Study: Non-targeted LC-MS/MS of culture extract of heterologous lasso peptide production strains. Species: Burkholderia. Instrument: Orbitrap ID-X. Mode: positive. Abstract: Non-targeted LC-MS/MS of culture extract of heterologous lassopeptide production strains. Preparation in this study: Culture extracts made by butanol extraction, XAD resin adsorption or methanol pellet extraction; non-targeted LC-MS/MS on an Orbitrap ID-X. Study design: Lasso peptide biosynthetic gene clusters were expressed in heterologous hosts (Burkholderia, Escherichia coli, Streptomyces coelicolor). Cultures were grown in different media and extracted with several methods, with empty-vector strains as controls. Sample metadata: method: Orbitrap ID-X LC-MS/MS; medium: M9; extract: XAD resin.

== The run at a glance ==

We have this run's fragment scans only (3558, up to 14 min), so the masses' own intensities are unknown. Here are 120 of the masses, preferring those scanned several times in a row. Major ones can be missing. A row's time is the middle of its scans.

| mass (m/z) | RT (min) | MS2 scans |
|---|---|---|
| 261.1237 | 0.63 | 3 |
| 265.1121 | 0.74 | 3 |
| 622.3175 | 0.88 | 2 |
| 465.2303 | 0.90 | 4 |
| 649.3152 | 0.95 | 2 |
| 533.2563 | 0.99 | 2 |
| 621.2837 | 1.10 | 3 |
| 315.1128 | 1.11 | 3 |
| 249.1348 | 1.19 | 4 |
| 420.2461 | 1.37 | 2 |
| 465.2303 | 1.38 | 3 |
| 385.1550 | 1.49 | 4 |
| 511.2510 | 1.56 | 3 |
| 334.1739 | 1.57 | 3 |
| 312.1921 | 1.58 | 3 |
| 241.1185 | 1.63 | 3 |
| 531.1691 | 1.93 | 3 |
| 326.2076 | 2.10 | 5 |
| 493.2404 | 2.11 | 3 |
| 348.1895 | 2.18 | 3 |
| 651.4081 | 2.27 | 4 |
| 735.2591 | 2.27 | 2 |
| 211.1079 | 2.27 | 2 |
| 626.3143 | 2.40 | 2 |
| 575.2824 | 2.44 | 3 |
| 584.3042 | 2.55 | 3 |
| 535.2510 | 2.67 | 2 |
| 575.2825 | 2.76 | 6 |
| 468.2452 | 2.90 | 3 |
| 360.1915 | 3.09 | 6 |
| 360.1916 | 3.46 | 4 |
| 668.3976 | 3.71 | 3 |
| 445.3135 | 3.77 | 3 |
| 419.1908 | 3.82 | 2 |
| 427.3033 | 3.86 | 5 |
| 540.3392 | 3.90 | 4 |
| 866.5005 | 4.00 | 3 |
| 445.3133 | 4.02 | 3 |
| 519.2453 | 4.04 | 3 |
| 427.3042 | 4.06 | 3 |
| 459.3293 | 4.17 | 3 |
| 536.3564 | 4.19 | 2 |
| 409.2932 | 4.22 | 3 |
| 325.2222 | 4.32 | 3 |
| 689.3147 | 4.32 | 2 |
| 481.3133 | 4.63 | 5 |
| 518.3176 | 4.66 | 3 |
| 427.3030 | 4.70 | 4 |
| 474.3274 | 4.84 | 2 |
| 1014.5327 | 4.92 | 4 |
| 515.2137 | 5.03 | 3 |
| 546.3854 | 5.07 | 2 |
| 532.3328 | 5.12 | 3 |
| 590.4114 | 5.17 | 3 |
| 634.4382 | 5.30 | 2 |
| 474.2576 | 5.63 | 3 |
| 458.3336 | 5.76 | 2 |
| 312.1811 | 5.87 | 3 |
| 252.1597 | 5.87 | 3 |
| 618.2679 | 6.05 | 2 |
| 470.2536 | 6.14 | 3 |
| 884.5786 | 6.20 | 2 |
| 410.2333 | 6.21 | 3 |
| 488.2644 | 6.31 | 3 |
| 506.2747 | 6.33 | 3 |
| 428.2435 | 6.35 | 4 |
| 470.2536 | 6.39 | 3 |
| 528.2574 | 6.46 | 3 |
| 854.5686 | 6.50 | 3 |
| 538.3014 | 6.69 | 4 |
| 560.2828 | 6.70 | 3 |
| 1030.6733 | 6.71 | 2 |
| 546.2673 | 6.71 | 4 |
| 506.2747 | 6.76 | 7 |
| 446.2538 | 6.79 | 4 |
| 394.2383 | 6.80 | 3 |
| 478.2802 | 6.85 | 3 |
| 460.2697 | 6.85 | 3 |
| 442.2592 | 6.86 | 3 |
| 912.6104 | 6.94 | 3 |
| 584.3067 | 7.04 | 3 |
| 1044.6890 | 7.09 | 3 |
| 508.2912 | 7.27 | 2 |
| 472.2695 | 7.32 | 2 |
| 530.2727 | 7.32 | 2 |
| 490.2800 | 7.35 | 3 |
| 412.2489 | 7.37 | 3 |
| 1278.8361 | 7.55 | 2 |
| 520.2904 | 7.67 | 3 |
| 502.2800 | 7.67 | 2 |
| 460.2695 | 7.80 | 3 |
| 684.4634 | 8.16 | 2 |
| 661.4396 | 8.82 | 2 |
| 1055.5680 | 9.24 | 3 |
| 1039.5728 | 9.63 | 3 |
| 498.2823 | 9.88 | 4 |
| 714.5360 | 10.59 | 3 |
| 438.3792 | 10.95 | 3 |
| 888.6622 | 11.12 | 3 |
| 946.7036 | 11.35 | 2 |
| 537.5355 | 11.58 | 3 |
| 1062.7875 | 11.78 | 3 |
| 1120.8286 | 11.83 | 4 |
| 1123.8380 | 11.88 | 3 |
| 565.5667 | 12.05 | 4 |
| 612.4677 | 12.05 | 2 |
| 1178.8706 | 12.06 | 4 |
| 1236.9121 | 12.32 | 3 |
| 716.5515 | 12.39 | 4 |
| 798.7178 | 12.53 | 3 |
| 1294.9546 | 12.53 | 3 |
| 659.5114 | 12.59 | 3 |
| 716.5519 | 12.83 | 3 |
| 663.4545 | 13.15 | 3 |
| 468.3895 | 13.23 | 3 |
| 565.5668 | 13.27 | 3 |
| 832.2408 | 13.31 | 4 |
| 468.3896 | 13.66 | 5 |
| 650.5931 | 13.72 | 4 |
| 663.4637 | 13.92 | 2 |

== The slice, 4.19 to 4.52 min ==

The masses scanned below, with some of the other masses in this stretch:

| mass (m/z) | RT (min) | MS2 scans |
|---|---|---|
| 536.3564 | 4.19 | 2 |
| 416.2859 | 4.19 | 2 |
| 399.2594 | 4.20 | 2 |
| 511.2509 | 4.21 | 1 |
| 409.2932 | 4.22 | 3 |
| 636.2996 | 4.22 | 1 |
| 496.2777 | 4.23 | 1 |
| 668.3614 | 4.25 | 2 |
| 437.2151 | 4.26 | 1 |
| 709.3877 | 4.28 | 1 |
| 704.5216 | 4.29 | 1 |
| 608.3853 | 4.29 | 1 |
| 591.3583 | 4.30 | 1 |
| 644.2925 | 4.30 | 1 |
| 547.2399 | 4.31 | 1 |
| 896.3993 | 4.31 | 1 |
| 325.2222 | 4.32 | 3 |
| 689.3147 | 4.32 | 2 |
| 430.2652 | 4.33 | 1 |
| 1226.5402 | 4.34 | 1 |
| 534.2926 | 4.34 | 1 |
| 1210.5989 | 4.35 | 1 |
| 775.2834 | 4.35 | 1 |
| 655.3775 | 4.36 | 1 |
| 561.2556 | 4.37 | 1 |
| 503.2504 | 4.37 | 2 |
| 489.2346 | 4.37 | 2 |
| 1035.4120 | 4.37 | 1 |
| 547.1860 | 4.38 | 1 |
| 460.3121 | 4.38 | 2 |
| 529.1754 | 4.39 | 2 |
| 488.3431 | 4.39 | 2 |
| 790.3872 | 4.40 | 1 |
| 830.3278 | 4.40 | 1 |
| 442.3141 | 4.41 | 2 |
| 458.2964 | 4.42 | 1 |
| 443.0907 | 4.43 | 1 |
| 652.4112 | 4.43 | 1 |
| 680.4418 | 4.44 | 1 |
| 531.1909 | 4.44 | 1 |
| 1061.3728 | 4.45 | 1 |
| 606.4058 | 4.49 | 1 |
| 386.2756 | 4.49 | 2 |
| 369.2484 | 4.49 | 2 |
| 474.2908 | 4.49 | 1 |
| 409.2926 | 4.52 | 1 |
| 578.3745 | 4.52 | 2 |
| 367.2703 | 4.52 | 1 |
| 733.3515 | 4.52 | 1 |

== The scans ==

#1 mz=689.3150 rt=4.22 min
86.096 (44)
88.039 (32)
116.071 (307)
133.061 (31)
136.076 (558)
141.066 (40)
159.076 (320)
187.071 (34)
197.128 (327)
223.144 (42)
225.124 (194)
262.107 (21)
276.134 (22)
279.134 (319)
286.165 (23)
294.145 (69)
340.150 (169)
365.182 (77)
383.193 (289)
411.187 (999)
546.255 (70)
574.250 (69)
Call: Likely formula C32H44N6O11 ([M+H]+, ion C32H45N6O11+). Class: Polypeptides.
Peaks:
86.096 C5H12N+
116.071 C5H10NO2+
136.076 C8H10NO+
159.076 C6H11N2O3+
197.128 C10H17N2O2+
223.144 C12H19N2O2+
225.124 C11H17N2O3+
294.145 C14H20N3O4+
340.150 C15H22N3O6+
365.182 C17H25N4O5+
383.193 C17H27N4O6+
411.187 C18H27N4O7+
546.255 C26H36N5O8+
574.250 C27H36N5O9+

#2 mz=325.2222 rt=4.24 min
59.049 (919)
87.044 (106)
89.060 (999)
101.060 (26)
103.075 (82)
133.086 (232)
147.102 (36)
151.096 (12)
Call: Likely formula C15H32O7 ([M+H]+, ion C15H33O7+). Class: Organooxygen compounds.
Chance of each structure for C15H32O7 [M+H]+:
0.06 OCCCOCCCOCCCOCCOCCOCCO (in silico)
0.05 CCOCCOCCOCCOCCOCCOCCOC
0.03 COCCOCCCOCCOCCOCCOCCOC (in silico)
0.86 other
Peaks:
59.049 C3H7O+
87.044 C4H7O2+
89.060 C4H9O2+
103.075 C5H11O2+

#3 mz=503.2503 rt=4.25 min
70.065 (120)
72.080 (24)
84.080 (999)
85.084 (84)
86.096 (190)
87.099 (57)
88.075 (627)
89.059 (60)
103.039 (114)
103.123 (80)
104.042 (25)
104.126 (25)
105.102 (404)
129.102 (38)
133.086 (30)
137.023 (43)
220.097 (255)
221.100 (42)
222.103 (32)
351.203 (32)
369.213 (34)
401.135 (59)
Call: Likely formula C25H34N4O7 ([M+H]+, ion C25H35N4O7+). Class: Benzene and substituted derivatives. A better scan would help confirm this.
Chance of each structure for C25H34N4O7 [M+H]+:
0.10 NCCCCCNC(=O)C(CCCCNC(=O)c1cccc(O)c1O)NC(=O)c1cccc(O)c1O (in silico)
0.06 CNCCCCNC(=O)C(CCCCNC(=O)c1cccc(O)c1O)NC(=O)c1cccc(O)c1O (in silico)
0.84 other
Peaks:
70.065 C4H8N+
84.080 C5H10N+
86.096 C5H12N+
88.075 C4H10NO+
103.039 C4H7O3+
103.123 C5H15N2+
105.102 C4H13N2O+
137.023 C7H5O3+
220.097 C12H14NO3+
401.135 C20H21N2O7+

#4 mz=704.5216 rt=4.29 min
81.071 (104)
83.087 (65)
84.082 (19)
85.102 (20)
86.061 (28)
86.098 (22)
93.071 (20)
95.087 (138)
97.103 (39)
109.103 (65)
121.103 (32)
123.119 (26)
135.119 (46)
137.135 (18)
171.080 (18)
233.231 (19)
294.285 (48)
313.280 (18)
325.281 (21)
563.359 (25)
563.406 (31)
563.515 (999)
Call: Composition C38H75NO8P+; not identified further. Class: Glycerophospholipids.
Peaks:
563.515 C33H72O4P+

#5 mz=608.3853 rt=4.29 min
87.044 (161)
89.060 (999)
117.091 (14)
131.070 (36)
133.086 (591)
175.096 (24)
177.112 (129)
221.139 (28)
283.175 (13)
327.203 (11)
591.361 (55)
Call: Formula C26H54O14, ion [M+NH4]+. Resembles HO-PEG13-OH (OCCOCCOCCOCCOCCOCCOCCOCCOCCOCCOCCOCCOCCO) but not peak for peak; possibly an isomer.
Peaks:
87.044 C4H7O2+
89.060 C4H9O2+
117.091 C6H13O2+
177.112 C8H17O4+
221.139 C10H21O5+

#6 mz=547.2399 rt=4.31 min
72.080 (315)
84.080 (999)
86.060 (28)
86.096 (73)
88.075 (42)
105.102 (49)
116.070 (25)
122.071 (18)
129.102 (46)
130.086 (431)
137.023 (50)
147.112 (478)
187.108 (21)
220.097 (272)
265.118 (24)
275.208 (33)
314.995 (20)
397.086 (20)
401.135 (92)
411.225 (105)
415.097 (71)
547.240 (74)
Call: By mass alone: 147.112 C6H15N2O2+, 130.086 C6H12NO2+, 86.096 C5H12N+, 84.080 C5H10N+, 72.080 C4H10N+. Often a marker: 84.080 (lysine or pipecolate immonium); isomers are possible.

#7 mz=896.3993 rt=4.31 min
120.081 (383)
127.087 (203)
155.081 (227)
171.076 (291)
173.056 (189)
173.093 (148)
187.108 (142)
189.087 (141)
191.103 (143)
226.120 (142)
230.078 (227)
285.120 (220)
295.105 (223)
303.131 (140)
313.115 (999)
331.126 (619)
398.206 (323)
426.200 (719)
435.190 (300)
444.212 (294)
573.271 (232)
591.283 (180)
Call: By mass alone: 173.056 C6H9N2O4+, 171.076 C7H11N2O3+, 155.081 C7H11N2O2+, 127.087 C6H11N2O+, 120.081 C8H10N+. Often a marker: 120.081 (phenylalanine immonium); isomers are possible.

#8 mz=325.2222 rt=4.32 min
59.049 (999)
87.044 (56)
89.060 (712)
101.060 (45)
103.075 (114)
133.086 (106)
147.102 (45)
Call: Likely formula C15H32O7 ([M+H]+, ion C15H33O7+). Class: Organooxygen compounds.
Chance of each structure for C15H32O7 [M+H]+:
0.06 OCCCOCCCOCCCOCCOCCOCCO (in silico)
0.05 CCOCCOCCOCCOCCOCCOCCOC
0.03 COCCOCCCOCCOCCOCCOCCOC (in silico)
0.86 other
Peaks:
59.049 C3H7O+
87.044 C4H7O2+
89.060 C4H9O2+
101.060 C5H9O2+
103.075 C5H11O2+
147.102 C7H15O3+

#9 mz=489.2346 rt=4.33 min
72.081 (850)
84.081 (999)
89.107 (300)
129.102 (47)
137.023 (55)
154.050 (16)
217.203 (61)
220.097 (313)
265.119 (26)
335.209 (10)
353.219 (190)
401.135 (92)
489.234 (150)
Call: Likely Cepaciachelin, NCCCCNC(=O)C(CCCCNC(=O)c1cccc(O)c1O)NC(=O)c1cccc(O)c1O (C24H32N4O7, [M+H]+). Class: Benzene and substituted derivatives.
Chance of each structure for C24H32N4O7 [M+H]+:
0.73 Cepaciachelin, NCCCCNC(=O)C(CCCCNC(=O)c1cccc(O)c1O)NC(=O)c1cccc(O)c1O
0.27 other
Peaks:
72.081 C4H10N+
84.081 C5H10N+
89.107 C4H13N2+
129.102 C6H13N2O+
137.023 C7H5O3+
217.203 C10H25N4O+
220.097 C12H14NO3+
353.219 C17H29N4O4+
401.135 C20H21N2O7+ loss of C4H12N2
489.234 precursor

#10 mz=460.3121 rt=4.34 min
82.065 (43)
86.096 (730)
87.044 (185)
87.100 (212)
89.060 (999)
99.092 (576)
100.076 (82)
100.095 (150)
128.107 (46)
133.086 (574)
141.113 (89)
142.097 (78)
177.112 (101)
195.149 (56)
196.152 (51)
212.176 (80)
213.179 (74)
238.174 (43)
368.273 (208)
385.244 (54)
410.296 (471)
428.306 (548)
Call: Composition C20H46NO10+; not identified further. Class: Organooxygen compounds. A better scan would help confirm this.
Peaks:
87.044 C4H7O2+
89.060 C4H9O2+
177.112 C8H17O4+
385.244 C17H37O9+ loss of C3H9NO

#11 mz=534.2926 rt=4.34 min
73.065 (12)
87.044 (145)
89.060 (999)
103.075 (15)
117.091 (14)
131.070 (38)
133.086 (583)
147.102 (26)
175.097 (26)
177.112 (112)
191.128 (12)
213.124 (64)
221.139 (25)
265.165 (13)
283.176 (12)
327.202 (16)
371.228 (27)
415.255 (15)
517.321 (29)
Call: [M+H]+ of C26H39N5O7; a weak lead is CC(NC(=O)C(NC(=O)C(N)C(C)O)C(C)C)C(=O)N1CCCC1C(=O)NC(Cc1ccccc1)C(=O)O or something close to it. A better scan would help confirm this.
Peaks:
87.044 C4H7O2+
213.124 C10H17N2O3+

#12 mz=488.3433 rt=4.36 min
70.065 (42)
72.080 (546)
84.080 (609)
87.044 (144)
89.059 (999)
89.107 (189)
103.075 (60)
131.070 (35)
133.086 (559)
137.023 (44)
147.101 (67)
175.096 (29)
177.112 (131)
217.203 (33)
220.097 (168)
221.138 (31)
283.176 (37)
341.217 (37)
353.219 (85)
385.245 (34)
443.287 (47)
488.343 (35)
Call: Best ion formula, uncertain: C22H50NO10+. Class: Organooxygen compounds.
Peaks:
87.044 C4H7O2+
89.059 C4H9O2+
103.075 C5H11O2+
137.023 C7H5O3+
147.101 C7H15O3+
177.112 C8H17O4+
220.097 C12H14NO3+
488.343 precursor

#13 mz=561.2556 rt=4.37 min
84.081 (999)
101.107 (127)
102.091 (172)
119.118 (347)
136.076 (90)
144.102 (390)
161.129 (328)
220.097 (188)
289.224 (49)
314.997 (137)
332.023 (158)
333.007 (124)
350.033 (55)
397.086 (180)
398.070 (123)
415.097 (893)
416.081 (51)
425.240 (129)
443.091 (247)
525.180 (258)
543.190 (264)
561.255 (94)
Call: By mass alone: 161.129 C7H17N2O2+, 144.102 C7H14NO2+, 136.076 C8H10NO+, 119.118 C5H15N2O+, 102.091 C5H12NO+, 101.107 C5H13N2+, 84.081 C5H10N+. Often a marker: 84.081 (lysine or pipecolate immonium); isomers are possible.

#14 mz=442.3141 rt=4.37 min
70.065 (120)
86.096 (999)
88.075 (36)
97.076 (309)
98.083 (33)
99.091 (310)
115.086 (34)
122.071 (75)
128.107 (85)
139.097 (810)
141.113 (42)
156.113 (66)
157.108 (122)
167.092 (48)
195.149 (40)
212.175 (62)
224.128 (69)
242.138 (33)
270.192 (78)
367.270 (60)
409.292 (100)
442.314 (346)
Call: Best ion formula, uncertain: C20H40N7O4+.
Peaks:
70.065 C4H8N+
86.096 C5H12N+
97.076 C5H9N2+
99.091 C5H11N2+
122.071 C6H8N3+
128.107 C7H14NO+
139.097 C6H11N4+
141.113 C6H13N4+
156.113 C7H14N3O+
157.108 C6H13N4O+
167.092 C7H11N4O+
195.149 C11H19N2O+
212.175 C11H22N3O+
224.128 C12H18NO3+
270.192 C12H24N5O2+
367.270 C19H35N4O3+ loss of CH5N3O
442.314 precursor

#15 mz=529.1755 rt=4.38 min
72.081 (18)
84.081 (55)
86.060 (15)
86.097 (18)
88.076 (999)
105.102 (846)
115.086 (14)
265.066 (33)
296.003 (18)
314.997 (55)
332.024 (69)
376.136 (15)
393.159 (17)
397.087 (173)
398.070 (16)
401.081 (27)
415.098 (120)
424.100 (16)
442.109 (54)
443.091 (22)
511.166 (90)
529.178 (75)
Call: By mass alone: 105.102 C4H13N2O+, 88.076 C4H10NO+, 84.081 C5H10N+.

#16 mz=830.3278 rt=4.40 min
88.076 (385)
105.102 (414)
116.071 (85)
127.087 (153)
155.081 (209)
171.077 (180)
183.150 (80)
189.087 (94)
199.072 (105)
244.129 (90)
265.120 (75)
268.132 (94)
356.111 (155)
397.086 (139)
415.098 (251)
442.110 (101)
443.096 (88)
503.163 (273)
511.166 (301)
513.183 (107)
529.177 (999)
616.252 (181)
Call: By mass alone: 171.077 C7H11N2O3+, 155.081 C7H11N2O2+, 127.087 C6H11N2O+, 116.071 C5H10NO2+, 105.102 C4H13N2O+, 88.076 C4H10NO+.

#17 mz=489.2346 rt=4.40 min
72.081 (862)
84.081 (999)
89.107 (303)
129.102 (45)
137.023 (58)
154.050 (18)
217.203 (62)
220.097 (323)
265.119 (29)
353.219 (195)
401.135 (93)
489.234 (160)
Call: Likely Cepaciachelin, NCCCCNC(=O)C(CCCCNC(=O)c1cccc(O)c1O)NC(=O)c1cccc(O)c1O (C24H32N4O7, [M+H]+). Class: Benzene and substituted derivatives.
Chance of each structure for C24H32N4O7 [M+H]+:
0.73 Cepaciachelin, NCCCCNC(=O)C(CCCCNC(=O)c1cccc(O)c1O)NC(=O)c1cccc(O)c1O
0.27 other
Peaks:
72.081 C4H10N+
84.081 C5H10N+
89.107 C4H13N2+
129.102 C6H13N2O+
137.023 C7H5O3+
217.203 C10H25N4O+
220.097 C12H14NO3+
353.219 C17H29N4O4+
401.135 C20H21N2O7+ loss of C4H12N2
489.234 precursor

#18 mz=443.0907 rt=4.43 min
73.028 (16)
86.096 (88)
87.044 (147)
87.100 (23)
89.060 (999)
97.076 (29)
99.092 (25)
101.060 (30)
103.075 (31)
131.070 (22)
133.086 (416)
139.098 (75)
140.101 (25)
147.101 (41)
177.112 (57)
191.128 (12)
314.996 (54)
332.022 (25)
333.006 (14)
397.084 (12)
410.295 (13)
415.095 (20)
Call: Ranked ion formulas (unconfirmed): C21H19N2O7S+, score 0.63. Top candidate: [M+H]+ of C21H18N2O7S. Under C21H19N2O7S+: peaks explained: 89.060 C4H9O2+, 87.044 C4H7O2+.

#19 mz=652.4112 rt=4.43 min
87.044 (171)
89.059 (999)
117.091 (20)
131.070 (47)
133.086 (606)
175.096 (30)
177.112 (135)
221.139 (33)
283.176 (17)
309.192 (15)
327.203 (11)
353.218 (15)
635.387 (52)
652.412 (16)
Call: Formula C28H58O15, ion [M+NH4]+. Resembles HO-PEG14-OH (OCCOCCOCCOCCOCCOCCOCCOCCOCCOCCOCCOCCOCCOCCO) but not peak for peak; possibly an isomer.
Peaks:
87.044 C4H7O2+
89.059 C4H9O2+
117.091 C6H13O2+
131.070 C6H11O3+
175.096 C8H15O4+
177.112 C8H17O4+
221.139 C10H21O5+
353.218 C16H33O8+
652.412 precursor

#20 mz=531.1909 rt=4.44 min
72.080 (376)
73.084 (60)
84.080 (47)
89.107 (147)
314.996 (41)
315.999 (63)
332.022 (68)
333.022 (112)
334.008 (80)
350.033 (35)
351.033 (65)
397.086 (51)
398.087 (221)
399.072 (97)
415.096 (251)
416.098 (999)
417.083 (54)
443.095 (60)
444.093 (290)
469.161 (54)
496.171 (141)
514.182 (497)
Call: By mass alone: 89.107 C4H13N2+, 72.080 C4H10N+.

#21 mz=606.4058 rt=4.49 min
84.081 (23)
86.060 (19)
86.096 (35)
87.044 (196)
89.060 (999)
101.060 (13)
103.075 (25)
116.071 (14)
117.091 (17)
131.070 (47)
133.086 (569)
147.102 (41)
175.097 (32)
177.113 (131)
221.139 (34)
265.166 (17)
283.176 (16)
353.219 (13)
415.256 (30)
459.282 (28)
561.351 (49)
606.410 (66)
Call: Likely formula C27H56O13 ([M+NH4]+, ion C27H60NO13+). Class: Organooxygen compounds.
Peaks:
87.044 C4H7O2+
89.060 C4H9O2+
131.070 C6H11O3+
147.102 C7H15O3+
177.113 C8H17O4+
606.410 precursor

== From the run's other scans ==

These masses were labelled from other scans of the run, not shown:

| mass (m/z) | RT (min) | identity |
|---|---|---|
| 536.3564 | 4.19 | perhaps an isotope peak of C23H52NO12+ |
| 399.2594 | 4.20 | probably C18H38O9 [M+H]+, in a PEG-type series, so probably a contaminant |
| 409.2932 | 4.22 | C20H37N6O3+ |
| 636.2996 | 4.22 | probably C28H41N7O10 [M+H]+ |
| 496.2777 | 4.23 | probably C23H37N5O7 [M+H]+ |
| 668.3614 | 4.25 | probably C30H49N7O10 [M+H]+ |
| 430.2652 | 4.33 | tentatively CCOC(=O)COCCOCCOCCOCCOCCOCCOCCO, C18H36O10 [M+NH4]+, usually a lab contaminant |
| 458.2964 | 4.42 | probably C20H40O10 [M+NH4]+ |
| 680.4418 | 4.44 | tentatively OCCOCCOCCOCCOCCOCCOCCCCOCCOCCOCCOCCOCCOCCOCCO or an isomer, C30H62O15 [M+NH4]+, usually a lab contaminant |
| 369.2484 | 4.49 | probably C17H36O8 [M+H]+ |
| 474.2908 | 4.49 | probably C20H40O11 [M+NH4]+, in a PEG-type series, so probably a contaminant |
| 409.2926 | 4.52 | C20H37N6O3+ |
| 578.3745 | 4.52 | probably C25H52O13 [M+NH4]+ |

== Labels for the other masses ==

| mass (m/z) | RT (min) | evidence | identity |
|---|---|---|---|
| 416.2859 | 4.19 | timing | probably [M+NH4]+ of the molecule that gives 399.2594 (C18H38O9), in a PEG-type series, so probably a contaminant |
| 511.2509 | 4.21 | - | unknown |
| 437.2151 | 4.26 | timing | probably [M+K]+ of the molecule that gives 399.2594 (C18H38O9), in a PEG-type series, so probably a contaminant |
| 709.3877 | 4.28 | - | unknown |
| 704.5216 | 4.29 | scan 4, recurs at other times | C38H75NO8P+ (perhaps background, or a peak's tail) |
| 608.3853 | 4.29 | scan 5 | tentatively HO-PEG13-OH or an isomer, C26H54O14 [M+NH4]+, usually a lab contaminant |
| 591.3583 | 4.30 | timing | probably [M+H]+ of the molecule that gives 608.3853 (tentatively HO-PEG13-OH or an isomer), usually a lab contaminant |
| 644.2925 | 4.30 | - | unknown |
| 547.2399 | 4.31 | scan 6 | unknown |
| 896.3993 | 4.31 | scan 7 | unknown |
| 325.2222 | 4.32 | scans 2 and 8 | probably C15H32O7 [M+H]+ |
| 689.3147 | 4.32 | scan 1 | probably C32H44N6O11 [M+H]+ |
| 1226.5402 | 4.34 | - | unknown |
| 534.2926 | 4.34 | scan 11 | tentatively CC(NC(=O)C(NC(=O)C(N)C(C)O)C(C)C)C(=O)N1CCCC1C(=O)NC(Cc1ccccc1)C(=O)O or an isomer, C26H39N5O7 [M+H]+ |
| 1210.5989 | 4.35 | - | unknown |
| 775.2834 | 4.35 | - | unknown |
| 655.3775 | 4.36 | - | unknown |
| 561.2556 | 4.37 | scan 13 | unknown |
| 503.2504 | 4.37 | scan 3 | probably C25H34N4O7 [M+H]+ |
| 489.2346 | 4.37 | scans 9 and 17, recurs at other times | likely Cepaciachelin, C24H32N4O7 [M+H]+ (perhaps background, or a peak's tail) |
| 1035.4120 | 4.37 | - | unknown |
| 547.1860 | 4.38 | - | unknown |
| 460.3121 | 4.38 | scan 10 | probably C20H46NO10+, in a PEG-type series, so probably a contaminant |
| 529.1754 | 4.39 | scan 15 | unknown |
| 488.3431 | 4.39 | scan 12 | tentatively C22H50NO10+ |
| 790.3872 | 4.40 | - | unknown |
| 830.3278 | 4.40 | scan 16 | unknown |
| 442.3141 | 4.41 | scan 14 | tentatively C20H40N7O4+ |
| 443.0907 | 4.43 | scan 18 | unknown |
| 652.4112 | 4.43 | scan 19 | tentatively HO-PEG14-OH or an isomer, C28H58O15 [M+NH4]+, usually a lab contaminant |
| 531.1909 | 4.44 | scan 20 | unknown |
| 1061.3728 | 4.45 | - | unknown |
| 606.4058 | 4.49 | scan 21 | probably C27H56O13 [M+NH4]+ |
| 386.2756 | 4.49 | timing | probably [M+NH4]+ of the molecule that gives 369.2484 (C17H36O8) |
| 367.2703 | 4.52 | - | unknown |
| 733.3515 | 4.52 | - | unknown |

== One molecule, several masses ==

- At 4.20 min, 3 masses probably come from one molecule, C18H38O9, in a PEG-type series, so probably a contaminant: 399.2594 [M+H]+, 416.2859 [M+NH4]+ and 437.2151 [M+K]+.
- At 4.29 min, 2 masses probably come from one molecule, tentatively HO-PEG13-OH or an isomer (C26H54O14), usually a lab contaminant: 608.3853 [M+NH4]+ and 591.3583 [M+H]+.
- At 4.49 min, 2 masses probably come from one molecule, C17H36O8: 369.2484 [M+H]+ and 386.2756 [M+NH4]+.